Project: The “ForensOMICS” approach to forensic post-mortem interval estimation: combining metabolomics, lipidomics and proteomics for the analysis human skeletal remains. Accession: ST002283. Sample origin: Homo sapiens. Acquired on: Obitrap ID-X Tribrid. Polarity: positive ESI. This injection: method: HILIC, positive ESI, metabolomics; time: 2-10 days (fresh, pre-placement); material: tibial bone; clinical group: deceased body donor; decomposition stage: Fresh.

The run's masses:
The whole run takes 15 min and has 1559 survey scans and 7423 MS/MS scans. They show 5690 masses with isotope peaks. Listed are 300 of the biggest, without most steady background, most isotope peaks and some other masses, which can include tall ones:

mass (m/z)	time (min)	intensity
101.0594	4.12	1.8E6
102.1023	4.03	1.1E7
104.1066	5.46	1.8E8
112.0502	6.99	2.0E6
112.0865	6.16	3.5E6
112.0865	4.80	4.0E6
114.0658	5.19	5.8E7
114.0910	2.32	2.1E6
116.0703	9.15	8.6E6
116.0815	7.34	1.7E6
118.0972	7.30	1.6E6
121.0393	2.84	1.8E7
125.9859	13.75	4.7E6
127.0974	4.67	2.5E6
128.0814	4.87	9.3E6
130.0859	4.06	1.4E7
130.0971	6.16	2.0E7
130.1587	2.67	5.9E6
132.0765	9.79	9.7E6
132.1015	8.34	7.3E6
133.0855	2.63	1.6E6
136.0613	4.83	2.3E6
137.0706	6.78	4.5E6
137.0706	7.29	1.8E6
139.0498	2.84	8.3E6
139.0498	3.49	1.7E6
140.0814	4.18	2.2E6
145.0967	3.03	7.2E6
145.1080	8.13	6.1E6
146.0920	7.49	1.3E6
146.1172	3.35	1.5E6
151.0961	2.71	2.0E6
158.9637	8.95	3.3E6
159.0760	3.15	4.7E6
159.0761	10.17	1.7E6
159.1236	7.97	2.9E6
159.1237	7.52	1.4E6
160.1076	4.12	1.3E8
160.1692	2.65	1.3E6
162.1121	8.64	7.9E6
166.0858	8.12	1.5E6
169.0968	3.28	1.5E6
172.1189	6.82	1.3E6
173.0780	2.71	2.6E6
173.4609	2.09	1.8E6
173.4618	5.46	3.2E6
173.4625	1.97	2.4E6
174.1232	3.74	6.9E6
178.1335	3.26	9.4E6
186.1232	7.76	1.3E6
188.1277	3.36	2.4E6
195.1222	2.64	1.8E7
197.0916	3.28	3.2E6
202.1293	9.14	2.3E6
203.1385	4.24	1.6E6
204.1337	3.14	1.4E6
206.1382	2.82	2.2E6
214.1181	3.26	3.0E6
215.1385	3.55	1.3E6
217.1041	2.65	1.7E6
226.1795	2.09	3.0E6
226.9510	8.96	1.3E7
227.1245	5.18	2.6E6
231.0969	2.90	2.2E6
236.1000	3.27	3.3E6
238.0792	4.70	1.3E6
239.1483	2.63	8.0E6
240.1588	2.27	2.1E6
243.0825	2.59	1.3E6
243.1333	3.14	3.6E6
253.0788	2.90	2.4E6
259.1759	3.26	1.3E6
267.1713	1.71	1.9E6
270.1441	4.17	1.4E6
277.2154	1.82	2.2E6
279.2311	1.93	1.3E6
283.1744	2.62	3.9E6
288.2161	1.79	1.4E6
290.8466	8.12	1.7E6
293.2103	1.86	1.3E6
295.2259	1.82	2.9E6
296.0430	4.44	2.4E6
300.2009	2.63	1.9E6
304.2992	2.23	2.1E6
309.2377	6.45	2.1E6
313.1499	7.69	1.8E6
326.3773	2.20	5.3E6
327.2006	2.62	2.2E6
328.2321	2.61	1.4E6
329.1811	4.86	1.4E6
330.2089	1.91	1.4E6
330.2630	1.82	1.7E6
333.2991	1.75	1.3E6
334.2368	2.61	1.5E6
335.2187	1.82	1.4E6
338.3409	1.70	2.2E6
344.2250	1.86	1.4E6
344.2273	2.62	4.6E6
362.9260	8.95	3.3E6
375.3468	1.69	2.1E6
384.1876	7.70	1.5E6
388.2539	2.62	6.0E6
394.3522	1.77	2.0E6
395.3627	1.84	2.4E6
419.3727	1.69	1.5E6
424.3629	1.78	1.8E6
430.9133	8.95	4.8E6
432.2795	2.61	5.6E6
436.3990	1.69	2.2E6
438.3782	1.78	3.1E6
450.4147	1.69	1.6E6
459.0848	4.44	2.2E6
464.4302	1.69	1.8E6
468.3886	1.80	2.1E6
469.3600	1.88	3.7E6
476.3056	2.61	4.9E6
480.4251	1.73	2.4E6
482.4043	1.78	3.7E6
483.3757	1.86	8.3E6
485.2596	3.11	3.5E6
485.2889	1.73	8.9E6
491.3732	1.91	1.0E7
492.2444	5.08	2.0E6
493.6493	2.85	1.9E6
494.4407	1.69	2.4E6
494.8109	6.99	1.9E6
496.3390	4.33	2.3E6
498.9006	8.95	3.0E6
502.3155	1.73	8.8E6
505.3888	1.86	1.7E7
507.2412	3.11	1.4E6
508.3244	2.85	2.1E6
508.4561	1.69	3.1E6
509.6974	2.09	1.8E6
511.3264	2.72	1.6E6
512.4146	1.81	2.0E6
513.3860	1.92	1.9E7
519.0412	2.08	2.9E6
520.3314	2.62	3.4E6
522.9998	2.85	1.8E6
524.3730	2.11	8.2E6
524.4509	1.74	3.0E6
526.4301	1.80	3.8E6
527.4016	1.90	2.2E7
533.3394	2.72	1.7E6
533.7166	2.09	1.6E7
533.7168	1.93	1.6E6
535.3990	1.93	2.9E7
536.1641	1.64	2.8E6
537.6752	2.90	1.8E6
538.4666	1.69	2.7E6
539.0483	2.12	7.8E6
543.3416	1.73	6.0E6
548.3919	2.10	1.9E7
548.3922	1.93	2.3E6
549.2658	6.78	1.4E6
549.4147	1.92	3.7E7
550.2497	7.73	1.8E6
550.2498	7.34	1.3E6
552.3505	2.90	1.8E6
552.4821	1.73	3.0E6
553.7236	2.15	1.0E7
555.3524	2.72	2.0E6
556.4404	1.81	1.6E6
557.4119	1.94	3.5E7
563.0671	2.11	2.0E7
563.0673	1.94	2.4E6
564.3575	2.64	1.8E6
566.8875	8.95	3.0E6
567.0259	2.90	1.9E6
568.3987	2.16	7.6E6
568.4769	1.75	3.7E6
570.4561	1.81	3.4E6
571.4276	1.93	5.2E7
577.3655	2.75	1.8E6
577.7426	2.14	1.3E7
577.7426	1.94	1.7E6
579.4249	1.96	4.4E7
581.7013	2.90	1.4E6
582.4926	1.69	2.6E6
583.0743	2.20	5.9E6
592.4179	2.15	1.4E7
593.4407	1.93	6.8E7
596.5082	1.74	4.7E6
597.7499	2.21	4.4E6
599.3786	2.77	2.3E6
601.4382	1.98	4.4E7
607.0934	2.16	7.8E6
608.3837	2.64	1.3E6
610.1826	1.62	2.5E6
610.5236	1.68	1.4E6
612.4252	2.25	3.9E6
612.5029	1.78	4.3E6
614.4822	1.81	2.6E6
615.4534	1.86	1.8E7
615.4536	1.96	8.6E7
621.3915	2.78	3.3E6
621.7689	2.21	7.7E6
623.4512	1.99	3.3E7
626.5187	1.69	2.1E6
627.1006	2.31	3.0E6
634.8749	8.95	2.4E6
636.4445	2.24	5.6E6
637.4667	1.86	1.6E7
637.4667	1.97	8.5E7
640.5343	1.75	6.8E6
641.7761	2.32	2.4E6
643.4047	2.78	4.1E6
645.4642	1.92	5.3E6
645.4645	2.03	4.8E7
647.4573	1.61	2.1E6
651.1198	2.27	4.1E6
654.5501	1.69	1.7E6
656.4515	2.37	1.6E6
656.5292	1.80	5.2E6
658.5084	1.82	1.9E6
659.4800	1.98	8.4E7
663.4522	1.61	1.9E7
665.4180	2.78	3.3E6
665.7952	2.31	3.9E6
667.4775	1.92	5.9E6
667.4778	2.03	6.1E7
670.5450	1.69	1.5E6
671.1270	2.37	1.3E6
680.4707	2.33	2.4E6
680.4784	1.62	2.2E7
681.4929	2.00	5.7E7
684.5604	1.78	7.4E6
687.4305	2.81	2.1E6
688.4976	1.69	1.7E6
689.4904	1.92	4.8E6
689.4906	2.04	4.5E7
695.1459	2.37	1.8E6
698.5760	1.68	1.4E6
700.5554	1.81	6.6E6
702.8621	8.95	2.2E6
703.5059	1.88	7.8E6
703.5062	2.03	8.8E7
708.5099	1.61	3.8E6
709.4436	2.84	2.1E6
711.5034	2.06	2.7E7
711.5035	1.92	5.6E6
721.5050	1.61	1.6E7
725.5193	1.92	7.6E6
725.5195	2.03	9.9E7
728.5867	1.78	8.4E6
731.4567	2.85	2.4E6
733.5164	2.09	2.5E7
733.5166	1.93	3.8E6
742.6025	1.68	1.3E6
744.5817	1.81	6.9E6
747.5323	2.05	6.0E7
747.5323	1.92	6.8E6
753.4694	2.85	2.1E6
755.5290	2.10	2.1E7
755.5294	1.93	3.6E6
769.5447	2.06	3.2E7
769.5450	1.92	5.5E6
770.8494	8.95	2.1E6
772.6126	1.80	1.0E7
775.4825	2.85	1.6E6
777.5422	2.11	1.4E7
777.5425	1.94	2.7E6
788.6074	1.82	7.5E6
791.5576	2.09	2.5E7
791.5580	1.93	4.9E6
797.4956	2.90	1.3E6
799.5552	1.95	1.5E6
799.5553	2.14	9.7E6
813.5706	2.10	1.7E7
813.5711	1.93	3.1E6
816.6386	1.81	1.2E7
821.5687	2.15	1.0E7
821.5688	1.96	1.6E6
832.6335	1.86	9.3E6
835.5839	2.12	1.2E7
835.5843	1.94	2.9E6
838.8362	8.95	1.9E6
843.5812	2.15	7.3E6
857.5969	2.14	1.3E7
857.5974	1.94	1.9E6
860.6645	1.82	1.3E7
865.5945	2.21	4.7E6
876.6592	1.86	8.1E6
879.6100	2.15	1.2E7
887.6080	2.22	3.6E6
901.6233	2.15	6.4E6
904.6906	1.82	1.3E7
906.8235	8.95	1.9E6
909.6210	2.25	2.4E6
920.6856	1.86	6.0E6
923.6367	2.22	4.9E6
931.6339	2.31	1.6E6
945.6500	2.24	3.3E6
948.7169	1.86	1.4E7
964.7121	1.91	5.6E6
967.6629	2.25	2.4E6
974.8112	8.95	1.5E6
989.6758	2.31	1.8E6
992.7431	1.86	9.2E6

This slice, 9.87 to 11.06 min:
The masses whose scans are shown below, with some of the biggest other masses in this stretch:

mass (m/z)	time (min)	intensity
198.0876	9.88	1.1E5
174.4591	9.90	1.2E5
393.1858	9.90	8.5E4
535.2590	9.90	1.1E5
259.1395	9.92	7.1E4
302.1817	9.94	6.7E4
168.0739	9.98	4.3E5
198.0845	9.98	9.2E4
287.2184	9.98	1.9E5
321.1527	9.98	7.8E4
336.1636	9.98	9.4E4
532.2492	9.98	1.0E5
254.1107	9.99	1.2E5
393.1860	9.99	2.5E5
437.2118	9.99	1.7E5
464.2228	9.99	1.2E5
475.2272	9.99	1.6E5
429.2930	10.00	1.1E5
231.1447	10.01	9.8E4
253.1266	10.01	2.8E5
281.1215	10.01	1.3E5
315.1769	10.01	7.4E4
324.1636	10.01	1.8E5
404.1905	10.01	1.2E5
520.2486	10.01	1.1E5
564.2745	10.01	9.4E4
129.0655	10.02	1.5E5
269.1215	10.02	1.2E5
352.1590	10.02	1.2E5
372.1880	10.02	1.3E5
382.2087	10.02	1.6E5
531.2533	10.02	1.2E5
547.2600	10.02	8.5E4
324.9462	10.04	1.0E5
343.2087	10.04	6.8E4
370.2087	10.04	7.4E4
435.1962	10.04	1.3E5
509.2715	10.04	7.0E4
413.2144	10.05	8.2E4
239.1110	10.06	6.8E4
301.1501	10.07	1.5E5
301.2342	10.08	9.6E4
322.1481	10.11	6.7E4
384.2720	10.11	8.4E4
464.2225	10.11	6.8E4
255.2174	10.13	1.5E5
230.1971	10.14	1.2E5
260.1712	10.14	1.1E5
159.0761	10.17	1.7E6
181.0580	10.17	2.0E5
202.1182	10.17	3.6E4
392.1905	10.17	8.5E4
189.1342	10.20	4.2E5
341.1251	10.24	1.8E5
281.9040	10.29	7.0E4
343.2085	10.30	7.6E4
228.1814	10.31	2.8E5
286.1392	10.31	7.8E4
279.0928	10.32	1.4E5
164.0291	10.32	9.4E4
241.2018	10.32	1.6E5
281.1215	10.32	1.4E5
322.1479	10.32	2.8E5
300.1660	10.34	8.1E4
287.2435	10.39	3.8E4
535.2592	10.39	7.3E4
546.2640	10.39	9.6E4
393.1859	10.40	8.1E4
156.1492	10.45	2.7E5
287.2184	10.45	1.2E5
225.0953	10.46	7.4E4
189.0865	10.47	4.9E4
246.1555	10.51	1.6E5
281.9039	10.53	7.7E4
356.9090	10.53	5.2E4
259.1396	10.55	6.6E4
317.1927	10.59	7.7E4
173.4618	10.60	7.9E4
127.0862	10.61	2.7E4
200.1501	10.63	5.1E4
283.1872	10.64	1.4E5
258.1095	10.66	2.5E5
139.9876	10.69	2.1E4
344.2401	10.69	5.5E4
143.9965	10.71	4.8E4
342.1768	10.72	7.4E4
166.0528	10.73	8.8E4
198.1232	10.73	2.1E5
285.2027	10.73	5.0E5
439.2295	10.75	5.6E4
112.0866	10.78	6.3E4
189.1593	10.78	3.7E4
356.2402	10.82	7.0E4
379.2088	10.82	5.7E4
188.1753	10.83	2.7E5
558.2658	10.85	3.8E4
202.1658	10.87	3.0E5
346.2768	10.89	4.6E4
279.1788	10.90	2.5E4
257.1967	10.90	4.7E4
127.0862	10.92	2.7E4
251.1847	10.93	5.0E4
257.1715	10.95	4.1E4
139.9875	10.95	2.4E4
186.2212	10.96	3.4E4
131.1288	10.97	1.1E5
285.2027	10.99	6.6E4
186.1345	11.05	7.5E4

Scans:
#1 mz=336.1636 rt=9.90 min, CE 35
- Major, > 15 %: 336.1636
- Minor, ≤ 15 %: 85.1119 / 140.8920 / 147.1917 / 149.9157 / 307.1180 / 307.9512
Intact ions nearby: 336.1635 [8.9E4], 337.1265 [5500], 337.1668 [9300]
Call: Composition C13H23N5NaO4+; not identified further. This ion alone may not settle the call.

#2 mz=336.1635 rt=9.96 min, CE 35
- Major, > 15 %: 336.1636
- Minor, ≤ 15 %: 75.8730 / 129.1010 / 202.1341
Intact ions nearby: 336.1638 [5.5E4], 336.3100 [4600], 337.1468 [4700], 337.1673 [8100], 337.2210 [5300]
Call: Composition C13H23N5NaO4+; not identified further. This ion alone may not settle the call.

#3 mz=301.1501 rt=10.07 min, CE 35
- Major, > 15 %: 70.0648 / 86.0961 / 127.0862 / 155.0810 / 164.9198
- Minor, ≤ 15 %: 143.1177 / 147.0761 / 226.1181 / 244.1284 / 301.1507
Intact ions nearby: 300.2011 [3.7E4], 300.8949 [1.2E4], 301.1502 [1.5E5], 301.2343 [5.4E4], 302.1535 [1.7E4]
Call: Likely formula C12H20N4O5 ([M+H]+, ion C12H21N4O5+). (p = 0.96). Likely class: Polypeptides.
Chance of each structure for C12H20N4O5 [M+H]+: CC(NC(=O)C1CCCN1C(=O)CN)C(=O)NCC(=O)O (in silico) (14%) | none of these (86%)
Fragment ions: 70.0648 = C4H8N+ | 86.0961 = C5H12N+ | 127.0862 = C6H11N2O+ | 143.1177 = C7H15N2O+ | 147.0761 = C5H11N2O3+ | 155.0810 = C7H11N2O2+ | 226.1181 = C10H16N3O3+ loss of C2H5NO2 | 244.1284 = C10H18N3O4+ loss of C2H3NO | 301.1507 = C12H21N4O5+ precursor

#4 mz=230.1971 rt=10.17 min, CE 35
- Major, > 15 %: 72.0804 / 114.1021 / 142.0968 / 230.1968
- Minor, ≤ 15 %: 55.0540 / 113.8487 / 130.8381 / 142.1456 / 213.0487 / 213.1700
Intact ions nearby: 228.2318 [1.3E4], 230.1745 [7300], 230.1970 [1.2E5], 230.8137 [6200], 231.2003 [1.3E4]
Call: Likely formula C10H23N5O ([M+H]+, ion C10H24N5O+). (p = 0.98). Likely class: Carboxylic acids and derivatives.
Chance of each structure for C10H23N5O [M+H]+: CC(C)C(N)C(=O)NCCCCNC(=N)N (in silico) (15%) | CC(C)C(NC(=O)C(N)CCCN)C(=N)N (4%) | N=C(NCCCCN)NCCCCNC=O (in silico) (3%) | none of these (78%)
Fragment ions: 55.0540 = C4H7+ | 72.0804 = C4H10N+ | 114.1021 = C5H12N3+ | 142.0968 = C6H12N3O+ loss of C4H12N2 | 213.1700 = C10H21N4O+ loss of NH3 | 230.1968 = C10H24N5O+ precursor

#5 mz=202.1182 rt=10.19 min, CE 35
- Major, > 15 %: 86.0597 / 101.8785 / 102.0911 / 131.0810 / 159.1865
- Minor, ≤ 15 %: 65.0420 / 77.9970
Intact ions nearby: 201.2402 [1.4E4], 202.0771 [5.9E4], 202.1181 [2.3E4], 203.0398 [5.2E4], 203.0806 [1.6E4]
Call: Composition C8H16N3O3+; not identified further. (p = 0.96).
Fragment ions: 77.9970 = C4NO+ | 86.0597 = C4H8NO+ | 102.0911 = C5H12NO+ | 131.0810 = C5H11N2O2+ loss of C3H5NO

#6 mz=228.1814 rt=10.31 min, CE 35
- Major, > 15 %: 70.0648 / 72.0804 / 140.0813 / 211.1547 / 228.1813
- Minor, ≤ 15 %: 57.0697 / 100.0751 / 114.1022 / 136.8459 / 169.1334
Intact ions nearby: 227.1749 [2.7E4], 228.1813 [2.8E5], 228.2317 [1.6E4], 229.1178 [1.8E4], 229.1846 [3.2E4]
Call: Likely formula C10H21N5O ([M+H]+, ion C10H22N5O+). (p = 0.98).
Chance of each structure for C10H21N5O [M+H]+: N=C(N)NCCCCNC(=O)C1CCCN1 (in silico) (16%) | none of these (84%)
Fragment ions: 70.0648 = C4H8N+ | 72.0804 = C4H10N+ | 114.1022 = C5H12N3+ | 140.0813 = C6H10N3O+ loss of C4H12N2 | 211.1547 = C10H19N4O+ loss of NH3 | 228.1813 = C10H22N5O+ precursor

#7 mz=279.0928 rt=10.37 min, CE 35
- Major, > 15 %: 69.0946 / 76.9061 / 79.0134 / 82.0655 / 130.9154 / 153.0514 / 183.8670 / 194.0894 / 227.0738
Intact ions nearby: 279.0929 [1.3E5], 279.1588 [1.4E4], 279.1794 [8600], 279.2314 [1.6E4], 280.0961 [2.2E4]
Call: Tentative formulas, best first: C8H15N4O7+ 0.19. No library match.

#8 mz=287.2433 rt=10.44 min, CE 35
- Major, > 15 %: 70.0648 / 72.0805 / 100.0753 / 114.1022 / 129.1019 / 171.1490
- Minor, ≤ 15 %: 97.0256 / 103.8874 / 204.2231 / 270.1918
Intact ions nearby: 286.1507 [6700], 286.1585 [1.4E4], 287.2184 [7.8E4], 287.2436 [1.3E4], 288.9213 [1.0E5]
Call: Likely formula C14H30N4O2 ([M+H]+, ion C14H31N4O2+). (p = 0.90).
Chance of each structure for C14H30N4O2 [M+H]+: N1,N12-Diacetylspermine, CC(=O)NCCCNCCCCNCCCNC(C)=O (41%) | CC(=O)N(CCCN)CCCCN(CCCN)C(C)=O (4%) | none of these (55%)
Fragment ions: 70.0648 = C4H8N+ | 72.0805 = C4H10N+ | 100.0753 = C5H10NO+ | 114.1022 = C5H12N3+ | 129.1019 = C6H13N2O+ | 171.1490 = C9H19N2O+

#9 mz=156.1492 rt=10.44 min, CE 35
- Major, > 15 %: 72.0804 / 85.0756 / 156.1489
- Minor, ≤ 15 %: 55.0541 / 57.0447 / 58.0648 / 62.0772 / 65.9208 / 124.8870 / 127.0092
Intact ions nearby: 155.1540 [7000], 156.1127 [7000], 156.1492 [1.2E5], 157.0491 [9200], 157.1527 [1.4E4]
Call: Likely formula C8H17N3 ([M+H]+, ion C8H18N3+). (p = 0.92).
Fragment ions: 72.0804 = C4H10N+ loss of C4H8N2 | 85.0756 = C4H9N2+ loss of C4H9N | 156.1489 = C8H18N3+ precursor

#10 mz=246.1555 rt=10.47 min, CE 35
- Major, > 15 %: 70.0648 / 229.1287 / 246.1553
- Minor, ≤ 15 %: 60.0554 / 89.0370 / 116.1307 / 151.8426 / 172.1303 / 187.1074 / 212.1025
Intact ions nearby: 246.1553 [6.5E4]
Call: Likely formula C9H19N5O3 ([M+H]+, ion C9H20N5O3+). (p = 0.96).
Chance of each structure for C9H19N5O3 [M+H]+: Arginylalanine, CC(NC(=O)C(N)CCCNC(=N)N)C(=O)O (10%) | none of these (90%)
Fragment ions: 70.0648 = C4H8N+ | 187.1074 = C8H15N2O3+ loss of CH5N3 | 229.1287 = C9H17N4O3+ loss of NH3 | 246.1553 = C9H20N5O3+ precursor

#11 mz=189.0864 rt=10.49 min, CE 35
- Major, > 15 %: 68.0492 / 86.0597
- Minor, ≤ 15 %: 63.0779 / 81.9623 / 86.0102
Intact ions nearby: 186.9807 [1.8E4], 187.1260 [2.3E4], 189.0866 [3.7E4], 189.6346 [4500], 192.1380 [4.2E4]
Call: Likely formula C7H12N2O4 ([M+H]+, ion C7H13N2O4+). (p = 0.76). Likely class: Carboxylic acids and derivatives.
Chance of each structure for C7H12N2O4 [M+H]+: glycyl-hydroxyproline, NCC(=O)N1CC(O)CC1C(=O)O (37%) | O=C(O)CNC(=O)C1CC(O)CN1 (16%) | none of these (47%)
Fragment ions: 68.0492 = C4H6N+ | 86.0597 = C4H8NO+

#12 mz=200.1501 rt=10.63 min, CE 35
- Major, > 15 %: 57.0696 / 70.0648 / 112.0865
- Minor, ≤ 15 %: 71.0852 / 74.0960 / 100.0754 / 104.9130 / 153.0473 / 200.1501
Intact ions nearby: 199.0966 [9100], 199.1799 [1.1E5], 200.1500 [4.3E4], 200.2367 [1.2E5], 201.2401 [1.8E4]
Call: No formula scored well. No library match. The spectrum may be mixed.

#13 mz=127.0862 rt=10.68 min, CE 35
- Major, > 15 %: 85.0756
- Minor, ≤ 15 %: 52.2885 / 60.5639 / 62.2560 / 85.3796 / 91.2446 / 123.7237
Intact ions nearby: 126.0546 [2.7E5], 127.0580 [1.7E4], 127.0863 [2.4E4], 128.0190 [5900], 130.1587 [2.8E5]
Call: Likely formula C6H10N2O ([M+H]+, ion C6H11N2O+). This scan alone may not settle the call. (p = 0.83) The spectrum may be mixed.
Fragment ions: 85.0756 = C4H9N2+ loss of C2H2O

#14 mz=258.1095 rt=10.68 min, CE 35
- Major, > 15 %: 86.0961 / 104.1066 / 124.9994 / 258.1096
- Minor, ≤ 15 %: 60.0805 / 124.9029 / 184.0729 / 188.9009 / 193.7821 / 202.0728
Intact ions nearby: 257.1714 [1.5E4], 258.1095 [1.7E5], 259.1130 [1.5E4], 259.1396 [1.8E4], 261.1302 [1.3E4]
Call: Level 2: Glycero-3-phosphocholine | C8H21NO6P | [M]+ | C[N+](C)(C)CCOP(=O)(O)OCC(O)CO.
Fragment ions: 60.0805 = C3H10N+ | 86.0961 = C5H12N+ | 104.1066 = C5H14NO+ | 124.9994 = C2H6O4P+ | 184.0729 = C5H15NO4P+ loss of C3H6O2 | 258.1096 = C8H21NO6P+ precursor

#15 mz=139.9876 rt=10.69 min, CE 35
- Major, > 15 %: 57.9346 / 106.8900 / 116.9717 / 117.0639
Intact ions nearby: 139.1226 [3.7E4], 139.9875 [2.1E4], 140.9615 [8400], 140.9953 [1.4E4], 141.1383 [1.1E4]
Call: Likely inorganic or metal-containing ion. (p = 0.65)

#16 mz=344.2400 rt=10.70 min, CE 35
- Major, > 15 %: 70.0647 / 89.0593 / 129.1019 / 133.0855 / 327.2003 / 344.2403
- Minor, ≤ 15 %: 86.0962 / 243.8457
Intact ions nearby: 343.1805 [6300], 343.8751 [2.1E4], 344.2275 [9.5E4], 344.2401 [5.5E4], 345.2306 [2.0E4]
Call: No formula scored well. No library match. The spectrum may be mixed.

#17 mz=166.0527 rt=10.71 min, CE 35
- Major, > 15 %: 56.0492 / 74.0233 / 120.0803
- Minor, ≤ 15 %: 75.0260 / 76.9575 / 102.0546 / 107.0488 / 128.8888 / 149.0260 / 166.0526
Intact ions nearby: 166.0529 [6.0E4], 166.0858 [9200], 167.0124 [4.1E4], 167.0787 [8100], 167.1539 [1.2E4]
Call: Neutral formula C5H11NO3S ([M+H]+); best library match Methionine sulfoxide, SMILES CS(=O)CCC(N)C(=O)O.
Fragment ions: 56.0492 = C3H6N+ | 74.0233 = C2H4NO2+ loss of C3H8OS | 102.0546 = C4H8NO2+ from *CCC(N)C(=O)O | 149.0260 = C5H9O3S+ loss of NH3 | 166.0526 = C5H12NO3S+ precursor

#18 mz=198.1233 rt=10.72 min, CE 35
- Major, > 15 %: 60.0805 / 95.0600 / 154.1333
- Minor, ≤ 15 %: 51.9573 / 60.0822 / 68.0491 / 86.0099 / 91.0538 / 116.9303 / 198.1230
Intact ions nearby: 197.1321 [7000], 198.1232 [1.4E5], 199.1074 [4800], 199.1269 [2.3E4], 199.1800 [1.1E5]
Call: [M+H]+ of C9H15N3O2, probably Hercynine, C[N+](C)(C)C(Cc1cnc[nH]1)C(=O)[O-]. (p = 0.70). Likely class: Carboxylic acids and derivatives.
Chance of each structure for C9H15N3O2 [M+H]+: Hercynine, C[N+](C)(C)C(Cc1cnc[nH]1)C(=O)[O-] (70%) | none of these (30%)
Fragment ions: 60.0805 = C3H10N+ protonated trimethylamine | 68.0491 = C4H6N+ | 91.0538 = C7H7+ | 95.0600 = C5H7N2+ | 154.1333 = C8H16N3+ loss of CO2 | 198.1230 = C9H16N3O2+ precursor

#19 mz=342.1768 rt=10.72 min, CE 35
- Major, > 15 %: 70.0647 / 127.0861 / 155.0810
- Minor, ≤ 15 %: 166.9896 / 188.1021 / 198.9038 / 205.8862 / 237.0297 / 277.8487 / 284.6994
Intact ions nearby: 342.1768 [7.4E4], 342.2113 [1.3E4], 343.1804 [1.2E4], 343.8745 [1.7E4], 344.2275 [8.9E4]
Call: Tentative composition C14H24N5O5+. This ion alone may not settle the call. (p = 0.55).
Fragment ions: 70.0647 = C4H8N+ | 127.0861 = C6H11N2O+ | 155.0810 = C7H11N2O2+ | 188.1021 = C7H14N3O3+

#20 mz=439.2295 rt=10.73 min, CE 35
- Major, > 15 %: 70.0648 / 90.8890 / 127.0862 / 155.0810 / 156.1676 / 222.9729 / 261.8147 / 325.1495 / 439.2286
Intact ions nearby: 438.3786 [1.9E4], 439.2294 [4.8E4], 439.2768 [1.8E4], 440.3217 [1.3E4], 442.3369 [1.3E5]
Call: No formula scored well. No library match.

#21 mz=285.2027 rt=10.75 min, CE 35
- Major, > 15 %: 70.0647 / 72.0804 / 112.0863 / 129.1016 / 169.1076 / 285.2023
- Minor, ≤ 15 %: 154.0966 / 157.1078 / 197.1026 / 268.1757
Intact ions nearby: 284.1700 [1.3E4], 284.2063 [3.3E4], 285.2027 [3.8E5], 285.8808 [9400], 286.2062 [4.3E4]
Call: Likely formula C12H24N6O2 ([M+H]+, ion C12H25N6O2+). (p = 0.99).
Chance of each structure for C12H24N6O2 [M+H]+: NC(N)=NCCCC(N)C(=O)NCC(=O)N1CCCC1 (in silico) (22%) | none of these (78%)
Fragment ions: 70.0647 = C4H8N+ | 72.0804 = C4H10N+ | 112.0863 = C5H10N3+ | 129.1016 = C6H13N2O+ | 154.0966 = C7H12N3O+ | 157.1078 = C6H13N4O+ | 169.1076 = C7H13N4O+ | 197.1026 = C8H13N4O2+ loss of C4H12N2 | 268.1757 = C12H22N5O2+ loss of NH3 | 285.2023 = C12H25N6O2+ precursor

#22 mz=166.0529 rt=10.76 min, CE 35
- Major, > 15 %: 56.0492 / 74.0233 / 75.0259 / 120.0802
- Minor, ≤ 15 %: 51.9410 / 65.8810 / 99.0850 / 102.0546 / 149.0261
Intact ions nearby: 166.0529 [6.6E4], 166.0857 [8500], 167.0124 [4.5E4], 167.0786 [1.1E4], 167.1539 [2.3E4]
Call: Level 2: Methionine sulfoxide | C5H11NO3S | [M+H]+ | CS(=O)CCC(N)C(=O)O.
Fragment ions: 56.0492 = C3H6N+ | 74.0233 = C2H4NO2+ loss of C3H8OS | 102.0546 = C4H8NO2+ from *CCC(N)C(=O)O | 149.0261 = C5H9O3S+ loss of NH3

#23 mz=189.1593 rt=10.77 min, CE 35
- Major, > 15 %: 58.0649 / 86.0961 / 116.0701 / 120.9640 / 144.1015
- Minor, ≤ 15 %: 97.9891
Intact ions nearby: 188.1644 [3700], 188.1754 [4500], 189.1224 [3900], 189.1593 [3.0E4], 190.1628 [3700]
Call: Composition C9H21N2O2+; not identified further. (p = 1.00).
Fragment ions: 58.0649 = C3H8N+ | 86.0961 = C5H12N+ | 116.0701 = C5H10NO2+ loss of C4H11N | 144.1015 = C7H14NO2+ loss of C2H7N

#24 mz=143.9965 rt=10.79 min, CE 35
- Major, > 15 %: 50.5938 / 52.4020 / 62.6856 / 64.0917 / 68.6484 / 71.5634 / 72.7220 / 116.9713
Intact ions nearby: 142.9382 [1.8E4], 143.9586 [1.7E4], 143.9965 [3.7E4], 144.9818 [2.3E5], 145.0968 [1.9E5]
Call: Likely inorganic or metal-containing ion. This scan alone may not settle the call. (p = 0.78)

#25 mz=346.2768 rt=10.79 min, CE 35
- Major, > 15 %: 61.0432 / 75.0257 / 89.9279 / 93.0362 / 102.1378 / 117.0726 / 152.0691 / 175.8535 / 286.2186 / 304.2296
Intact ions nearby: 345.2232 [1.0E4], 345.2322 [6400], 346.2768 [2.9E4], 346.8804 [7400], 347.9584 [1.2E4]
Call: Neutral losses: C3H6 to 304.2296. Tentative formulas, best first: C19H40NO2S+ 0.21. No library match.

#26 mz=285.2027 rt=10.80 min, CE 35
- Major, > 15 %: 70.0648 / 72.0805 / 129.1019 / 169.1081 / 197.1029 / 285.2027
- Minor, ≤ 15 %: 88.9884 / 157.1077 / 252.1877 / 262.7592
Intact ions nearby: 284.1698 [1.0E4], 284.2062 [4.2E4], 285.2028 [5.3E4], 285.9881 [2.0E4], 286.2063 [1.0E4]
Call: Likely formula C12H24N6O2 ([M+H]+, ion C12H25N6O2+). (p = 0.95).
Chance of each structure for C12H24N6O2 [M+H]+: NC(N)=NCCCC(N)C(=O)NCC(=O)N1CCCC1 (in silico) (22%) | none of these (78%)
Fragment ions: 70.0648 = C4H8N+ | 72.0805 = C4H10N+ | 129.1019 = C6H13N2O+ | 157.1077 = C6H13N4O+ | 169.1081 = C7H13N4O+ | 197.1029 = C8H13N4O2+ loss of C4H12N2 | 285.2027 = C12H25N6O2+ precursor

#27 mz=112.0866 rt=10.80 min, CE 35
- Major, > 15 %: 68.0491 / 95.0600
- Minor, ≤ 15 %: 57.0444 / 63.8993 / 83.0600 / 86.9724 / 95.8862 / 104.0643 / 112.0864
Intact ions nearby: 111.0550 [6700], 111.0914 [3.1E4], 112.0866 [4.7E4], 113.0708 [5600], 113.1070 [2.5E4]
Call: Composition C5H10N3+; not identified further. (p = 1.00).
Fragment ions: 68.0491 = C4H6N+ loss of CH4N2 | 83.0600 = C4H7N2+ loss of CH3N | 95.0600 = C5H7N2+ loss of NH3 | 112.0864 = C5H10N3+ precursor

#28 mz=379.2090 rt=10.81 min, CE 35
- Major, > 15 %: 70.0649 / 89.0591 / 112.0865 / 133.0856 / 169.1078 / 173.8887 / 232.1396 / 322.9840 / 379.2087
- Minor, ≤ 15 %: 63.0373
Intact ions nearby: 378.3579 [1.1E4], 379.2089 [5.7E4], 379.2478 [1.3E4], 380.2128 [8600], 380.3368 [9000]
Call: Tentatively Arg-Gly-Phe, NC(N)=NCCCC(N)C(=O)NCC(=O)NC(Cc1ccccc1)C(=O)O or a related isomer (C17H26N6O4, [M+H]+). This scan alone may not settle the call. (p = 0.52).
Chance of each structure for C17H26N6O4 [M+H]+: Arg-Gly-Phe, NC(N)=NCCCC(N)C(=O)NCC(=O)NC(Cc1ccccc1)C(=O)O (40%) | none of these (60%)
Fragment ions: 70.0649 = C4H8N+ | 112.0865 = C5H10N3+ | 169.1078 = C7H13N4O+ | 232.1396 = C8H18N5O3+ | 379.2087 = C17H27N6O4+ precursor

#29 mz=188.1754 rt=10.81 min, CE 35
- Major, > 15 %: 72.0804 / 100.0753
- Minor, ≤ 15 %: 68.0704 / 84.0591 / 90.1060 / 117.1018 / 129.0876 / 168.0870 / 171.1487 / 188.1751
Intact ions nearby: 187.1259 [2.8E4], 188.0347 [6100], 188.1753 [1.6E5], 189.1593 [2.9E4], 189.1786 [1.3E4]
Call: Tentatively N1-Acetylspermidine, CC(=O)NCCCNCCCCN (C9H21N3O, [M+H]+). (p = 0.51).
Chance of each structure for C9H21N3O [M+H]+: N1-Acetylspermidine, CC(=O)NCCCNCCCCN (51%) | N8-Acetylspermidine, CC(=O)NCCCCNCCCN (6%) | none of these (43%)
Fragment ions: 72.0804 = C4H10N+ | 100.0753 = C5H10NO+ loss of C4H12N2 | 117.1018 = C5H13N2O+ loss of C4H9N | 171.1487 = C9H19N2O+ loss of NH3 | 188.1751 = C9H22N3O+ precursor

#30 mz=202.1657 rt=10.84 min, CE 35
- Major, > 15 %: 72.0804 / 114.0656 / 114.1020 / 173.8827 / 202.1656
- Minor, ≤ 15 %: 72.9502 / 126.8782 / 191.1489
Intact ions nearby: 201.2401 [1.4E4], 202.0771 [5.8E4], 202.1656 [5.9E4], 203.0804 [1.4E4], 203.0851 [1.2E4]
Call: Likely formula C8H19N5O ([M+H]+, ion C8H20N5O+). (p = 0.96).
Fragment ions: 72.0804 = C4H10N+ | 114.0656 = C4H8N3O+ loss of C4H12N2 | 114.1020 = C5H12N3+ loss of C3H8N2O | 202.1656 = C8H20N5O+ precursor

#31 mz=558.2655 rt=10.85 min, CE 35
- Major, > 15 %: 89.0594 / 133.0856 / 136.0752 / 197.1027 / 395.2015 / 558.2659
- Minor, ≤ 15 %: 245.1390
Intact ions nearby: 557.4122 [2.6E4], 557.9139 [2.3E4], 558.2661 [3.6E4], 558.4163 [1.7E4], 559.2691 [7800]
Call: Likely formula C26H35N7O7 ([M+H]+, ion C26H36N7O7+). (p = 0.94).
Fragment ions: 136.0752 = C8H10NO+ | 197.1027 = C8H13N4O2+ | 245.1390 = C13H17N4O+ | 395.2015 = C17H27N6O5+ | 558.2659 = C26H36N7O7+ precursor

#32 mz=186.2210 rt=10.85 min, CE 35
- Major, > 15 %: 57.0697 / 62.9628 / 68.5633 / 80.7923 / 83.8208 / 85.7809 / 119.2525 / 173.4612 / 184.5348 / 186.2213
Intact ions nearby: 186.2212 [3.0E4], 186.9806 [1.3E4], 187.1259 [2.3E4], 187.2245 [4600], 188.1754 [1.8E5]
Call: Composition C12H28N+; not identified further. This scan alone may not settle the call. Some main peaks are unassigned, so the spectrum may be mixed.

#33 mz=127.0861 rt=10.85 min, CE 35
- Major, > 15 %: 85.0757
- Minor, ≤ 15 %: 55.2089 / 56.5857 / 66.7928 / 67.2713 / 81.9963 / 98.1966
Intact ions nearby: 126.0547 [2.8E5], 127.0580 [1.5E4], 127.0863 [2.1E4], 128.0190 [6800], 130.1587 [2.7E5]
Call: Likely formula C6H10N2O ([M+H]+, ion C6H11N2O+). This scan alone may not settle the call. (p = 0.74) The spectrum may be mixed.
Fragment ions: 85.0757 = C4H9N2+ loss of C2H2O

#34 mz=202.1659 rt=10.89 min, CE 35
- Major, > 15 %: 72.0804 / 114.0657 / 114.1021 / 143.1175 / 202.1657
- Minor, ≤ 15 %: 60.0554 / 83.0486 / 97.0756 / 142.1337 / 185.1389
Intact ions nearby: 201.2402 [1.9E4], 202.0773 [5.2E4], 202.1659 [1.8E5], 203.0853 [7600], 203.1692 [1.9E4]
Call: Likely formula C8H19N5O ([M+H]+, ion C8H20N5O+). (p = 0.95). Likely class: Carboxylic acids and derivatives.
Chance of each structure for C8H19N5O [M+H]+: N=C(N)NCCCCNC(=O)CCN (in silico) (6%) | 2-amino-N-[4-(diaminomethylideneamino)butyl]propanamide, CC(N)C(=O)NCCCCN=C(N)N (in silico) (4%) | CNCC(=O)NCCCCNC(=N)N (in silico) (4%) | none of these (86%)
Fragment ions: 72.0804 = C4H10N+ | 83.0486 = C5H7O+ | 97.0756 = C5H9N2+ | 114.0657 = C4H8N3O+ loss of C4H12N2 | 114.1021 = C5H12N3+ loss of C3H8N2O | 142.1337 = C7H16N3+ loss of CH4N2O | 143.1175 = C7H15N2O+ loss of CH5N3 | 185.1389 = C8H17N4O+ loss of NH3 | 202.1657 = C8H20N5O+ precursor

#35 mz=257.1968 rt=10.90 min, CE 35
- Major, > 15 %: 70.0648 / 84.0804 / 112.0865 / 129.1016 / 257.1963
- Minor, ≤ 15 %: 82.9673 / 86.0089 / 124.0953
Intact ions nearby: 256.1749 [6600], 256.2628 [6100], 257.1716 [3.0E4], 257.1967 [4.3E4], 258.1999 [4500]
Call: Likely formula C12H24N4O2 ([M+H]+, ion C12H25N4O2+). (p = 0.88).
Chance of each structure for C12H24N4O2 [M+H]+: CNC(=O)C(CCCCN)NC(=O)C1CCCN1 (in silico) (16%) | none of these (84%)
Fragment ions: 70.0648 = C4H8N+ | 84.0804 = C5H10N+ | 112.0865 = C5H10N3+ | 129.1016 = C6H13N2O+ | 257.1963 = C12H25N4O2+ precursor

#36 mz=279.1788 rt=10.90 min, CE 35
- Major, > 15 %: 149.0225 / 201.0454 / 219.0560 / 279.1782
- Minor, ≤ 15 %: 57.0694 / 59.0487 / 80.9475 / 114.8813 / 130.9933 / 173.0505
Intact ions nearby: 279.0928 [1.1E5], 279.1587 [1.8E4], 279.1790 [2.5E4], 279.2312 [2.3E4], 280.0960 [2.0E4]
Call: Composition C12H24N4NaO2+; not identified further. This ion alone may not settle the call. The spectrum may be mixed.

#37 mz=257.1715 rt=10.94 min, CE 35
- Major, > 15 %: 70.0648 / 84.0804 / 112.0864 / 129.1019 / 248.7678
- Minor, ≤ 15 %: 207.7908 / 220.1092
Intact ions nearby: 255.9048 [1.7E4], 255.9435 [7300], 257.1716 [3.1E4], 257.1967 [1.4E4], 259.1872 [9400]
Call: No formula scored well. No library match.

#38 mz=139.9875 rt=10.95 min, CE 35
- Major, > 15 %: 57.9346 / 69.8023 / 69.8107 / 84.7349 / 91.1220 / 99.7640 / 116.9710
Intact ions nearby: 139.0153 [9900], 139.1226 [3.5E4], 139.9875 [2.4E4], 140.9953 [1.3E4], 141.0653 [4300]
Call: Likely inorganic or metal-containing ion. This scan alone may not settle the call. (p = 0.78)

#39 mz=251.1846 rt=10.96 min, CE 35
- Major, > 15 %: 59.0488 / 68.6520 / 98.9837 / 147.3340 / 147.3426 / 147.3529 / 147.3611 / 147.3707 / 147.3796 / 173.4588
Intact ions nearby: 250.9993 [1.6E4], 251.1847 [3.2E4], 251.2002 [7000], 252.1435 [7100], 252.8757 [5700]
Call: Tentative composition C12H27O5+. Some main peaks are unassigned, so the spectrum may be mixed.

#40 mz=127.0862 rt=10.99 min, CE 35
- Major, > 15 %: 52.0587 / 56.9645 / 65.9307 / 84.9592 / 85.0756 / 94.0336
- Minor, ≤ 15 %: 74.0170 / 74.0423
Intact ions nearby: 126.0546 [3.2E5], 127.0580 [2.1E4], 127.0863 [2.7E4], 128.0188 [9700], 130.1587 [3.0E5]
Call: Composition C6H11N2O+; not identified further. This scan alone may not settle the call. The spectrum may be mixed.

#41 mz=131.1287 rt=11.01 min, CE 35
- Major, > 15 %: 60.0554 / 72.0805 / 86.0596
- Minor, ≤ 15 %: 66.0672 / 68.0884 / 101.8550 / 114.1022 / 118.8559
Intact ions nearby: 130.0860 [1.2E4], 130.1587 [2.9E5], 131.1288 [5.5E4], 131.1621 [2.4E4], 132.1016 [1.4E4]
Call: Agmatine, N=C(N)NCCCCN; C5H14N4, [M+H]+. No standard was run. (p = 0.91).
Chance of each structure for C5H14N4 [M+H]+: Agmatine, N=C(N)NCCCCN (91%) | none of these (9%)
Fragment ions: 72.0805 = C4H10N+ from *CCCCN | 114.1022 = C5H12N3+ loss of NH3

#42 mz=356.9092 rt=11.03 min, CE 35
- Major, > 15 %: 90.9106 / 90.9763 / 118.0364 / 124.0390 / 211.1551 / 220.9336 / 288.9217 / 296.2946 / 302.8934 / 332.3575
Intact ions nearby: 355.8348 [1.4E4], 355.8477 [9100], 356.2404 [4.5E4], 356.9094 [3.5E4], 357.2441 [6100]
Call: Likely inorganic or metal-containing ion. This scan alone may not settle the call. (p = 0.78)

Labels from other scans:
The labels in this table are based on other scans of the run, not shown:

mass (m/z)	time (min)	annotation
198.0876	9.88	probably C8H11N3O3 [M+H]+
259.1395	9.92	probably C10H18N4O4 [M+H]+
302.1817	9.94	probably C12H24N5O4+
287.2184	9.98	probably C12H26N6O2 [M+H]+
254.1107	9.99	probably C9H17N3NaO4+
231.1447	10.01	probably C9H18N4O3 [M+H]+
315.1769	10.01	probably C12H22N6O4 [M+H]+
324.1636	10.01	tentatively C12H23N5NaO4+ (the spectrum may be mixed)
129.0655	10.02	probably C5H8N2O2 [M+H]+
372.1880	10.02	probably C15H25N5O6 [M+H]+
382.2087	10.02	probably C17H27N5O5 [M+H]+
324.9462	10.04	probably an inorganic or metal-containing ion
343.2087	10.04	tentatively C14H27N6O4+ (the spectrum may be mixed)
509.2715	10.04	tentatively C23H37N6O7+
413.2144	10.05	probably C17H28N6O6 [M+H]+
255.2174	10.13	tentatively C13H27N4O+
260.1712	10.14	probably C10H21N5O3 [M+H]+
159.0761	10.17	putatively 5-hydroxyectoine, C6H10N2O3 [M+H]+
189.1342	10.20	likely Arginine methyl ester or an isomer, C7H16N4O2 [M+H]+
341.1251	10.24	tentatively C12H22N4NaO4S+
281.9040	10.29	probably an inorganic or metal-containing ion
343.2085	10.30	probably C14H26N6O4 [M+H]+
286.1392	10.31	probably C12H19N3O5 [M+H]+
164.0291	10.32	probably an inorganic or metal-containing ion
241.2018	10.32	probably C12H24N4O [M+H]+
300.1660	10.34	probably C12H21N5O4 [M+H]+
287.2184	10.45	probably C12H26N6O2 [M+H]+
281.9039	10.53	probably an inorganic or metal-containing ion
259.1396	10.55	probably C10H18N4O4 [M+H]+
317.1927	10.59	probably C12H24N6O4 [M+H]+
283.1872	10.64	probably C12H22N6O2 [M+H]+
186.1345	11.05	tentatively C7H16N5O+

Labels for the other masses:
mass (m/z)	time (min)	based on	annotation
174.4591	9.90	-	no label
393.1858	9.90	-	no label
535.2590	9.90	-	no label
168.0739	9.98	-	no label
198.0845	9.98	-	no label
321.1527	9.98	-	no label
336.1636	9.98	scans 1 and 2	probably C13H23N5NaO4+
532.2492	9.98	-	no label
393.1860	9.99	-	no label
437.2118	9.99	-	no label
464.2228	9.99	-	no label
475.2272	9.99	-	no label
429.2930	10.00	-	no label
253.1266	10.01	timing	probably [M+Na]+ of the molecule that gives 231.1447 (C9H18N4O3)
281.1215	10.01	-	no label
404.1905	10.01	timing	probably [M+Na]+ of the molecule that gives 382.2087 (C17H27N5O5)
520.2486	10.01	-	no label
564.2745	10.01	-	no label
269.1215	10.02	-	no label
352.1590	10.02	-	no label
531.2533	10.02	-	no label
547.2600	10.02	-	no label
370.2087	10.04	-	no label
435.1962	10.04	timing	probably [M+Na]+ of the molecule that gives 413.2144 (C17H28N6O6)
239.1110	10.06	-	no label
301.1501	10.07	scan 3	probably C12H20N4O5 [M+H]+
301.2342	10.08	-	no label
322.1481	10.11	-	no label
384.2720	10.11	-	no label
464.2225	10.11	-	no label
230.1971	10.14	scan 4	probably C10H23N5O [M+H]+
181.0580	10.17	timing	probably [M+Na]+ of the molecule that gives 159.0761 (putatively 5-hydroxyectoine)
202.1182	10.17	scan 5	C8H16N3O3+
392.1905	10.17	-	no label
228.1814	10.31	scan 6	probably C10H21N5O [M+H]+
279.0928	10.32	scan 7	no label
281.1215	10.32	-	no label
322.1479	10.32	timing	probably [M+Na]+ of the molecule that gives 300.1660 (C12H21N5O4)
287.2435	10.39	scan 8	probably C14H30N4O2 [M+H]+
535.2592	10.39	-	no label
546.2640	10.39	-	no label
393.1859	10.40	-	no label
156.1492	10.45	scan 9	probably C8H17N3 [M+H]+
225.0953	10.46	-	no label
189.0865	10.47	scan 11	probably C7H12N2O4 [M+H]+
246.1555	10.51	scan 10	probably C9H19N5O3 [M+H]+
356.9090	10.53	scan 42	probably an inorganic or metal-containing ion
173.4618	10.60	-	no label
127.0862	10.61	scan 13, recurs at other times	probably C6H10N2O [M+H]+ (the spectrum may be mixed) (perhaps background, or a peak's tail)
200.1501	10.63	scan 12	no label
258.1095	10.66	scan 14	putatively Glycero-3-phosphocholine, C8H21NO6P [M]+
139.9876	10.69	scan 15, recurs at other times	probably an inorganic or metal-containing ion (perhaps background, or a peak's tail)
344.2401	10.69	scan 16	no label
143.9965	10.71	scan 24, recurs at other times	probably an inorganic or metal-containing ion (perhaps background, or a peak's tail)
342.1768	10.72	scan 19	tentatively C14H24N5O5+
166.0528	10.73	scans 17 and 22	putatively Methionine sulfoxide, C5H11NO3S [M+H]+
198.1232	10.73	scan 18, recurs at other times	likely Hercynine, C9H15N3O2 [M+H]+ (perhaps background, or a peak's tail)
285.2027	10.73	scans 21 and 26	probably C12H24N6O2 [M+H]+
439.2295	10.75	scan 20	no label
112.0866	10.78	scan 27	C5H10N3+
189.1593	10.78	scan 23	C9H21N2O2+
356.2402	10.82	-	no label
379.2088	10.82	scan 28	tentatively Arg-Gly-Phe or an isomer, C17H26N6O4 [M+H]+
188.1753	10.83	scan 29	tentatively N1-Acetylspermidine, C9H21N3O [M+H]+
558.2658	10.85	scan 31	probably C26H35N7O7 [M+H]+
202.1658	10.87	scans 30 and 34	probably C8H19N5O [M+H]+
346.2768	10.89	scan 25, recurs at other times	no label (perhaps background, or a peak's tail)
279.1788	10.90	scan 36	probably C12H24N4NaO2+ (the spectrum may be mixed)
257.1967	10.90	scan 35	probably C12H24N4O2 [M+H]+
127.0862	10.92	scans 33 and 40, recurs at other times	probably C6H10N2O [M+H]+ (the spectrum may be mixed) (perhaps background, or a peak's tail)
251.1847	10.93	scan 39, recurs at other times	tentatively C12H27O5+ (the spectrum may be mixed) (perhaps background, or a peak's tail)
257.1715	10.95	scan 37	no label
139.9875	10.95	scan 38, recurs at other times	probably an inorganic or metal-containing ion (perhaps background, or a peak's tail)
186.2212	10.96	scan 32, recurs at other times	probably C12H28N+ (the spectrum may be mixed) (perhaps background, or a peak's tail)
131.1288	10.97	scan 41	Agmatine, C5H14N4 [M+H]+
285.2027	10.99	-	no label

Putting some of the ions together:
- At 10.01 min, 2 masses probably come from one molecule, C9H18N4O3: 231.1447 [M+H]+ and 253.1266 [M+Na]+.
- At 10.02 min, 2 masses probably come from one molecule, C17H27N5O5: 382.2087 [M+H]+ and 404.1905 [M+Na]+.
- At 10.05 min, 2 masses probably come from one molecule, C17H28N6O6: 413.2144 [M+H]+ and 435.1962 [M+Na]+.
- At 10.17 min, 2 masses probably come from one molecule, putatively 5-hydroxyectoine (C6H10N2O3): 159.0761 [M+H]+ and 181.0580 [M+Na]+.
- At 10.34 min, 2 masses probably come from one molecule, C12H21N5O4: 300.1660 [M+H]+ and 322.1479 [M+Na]+.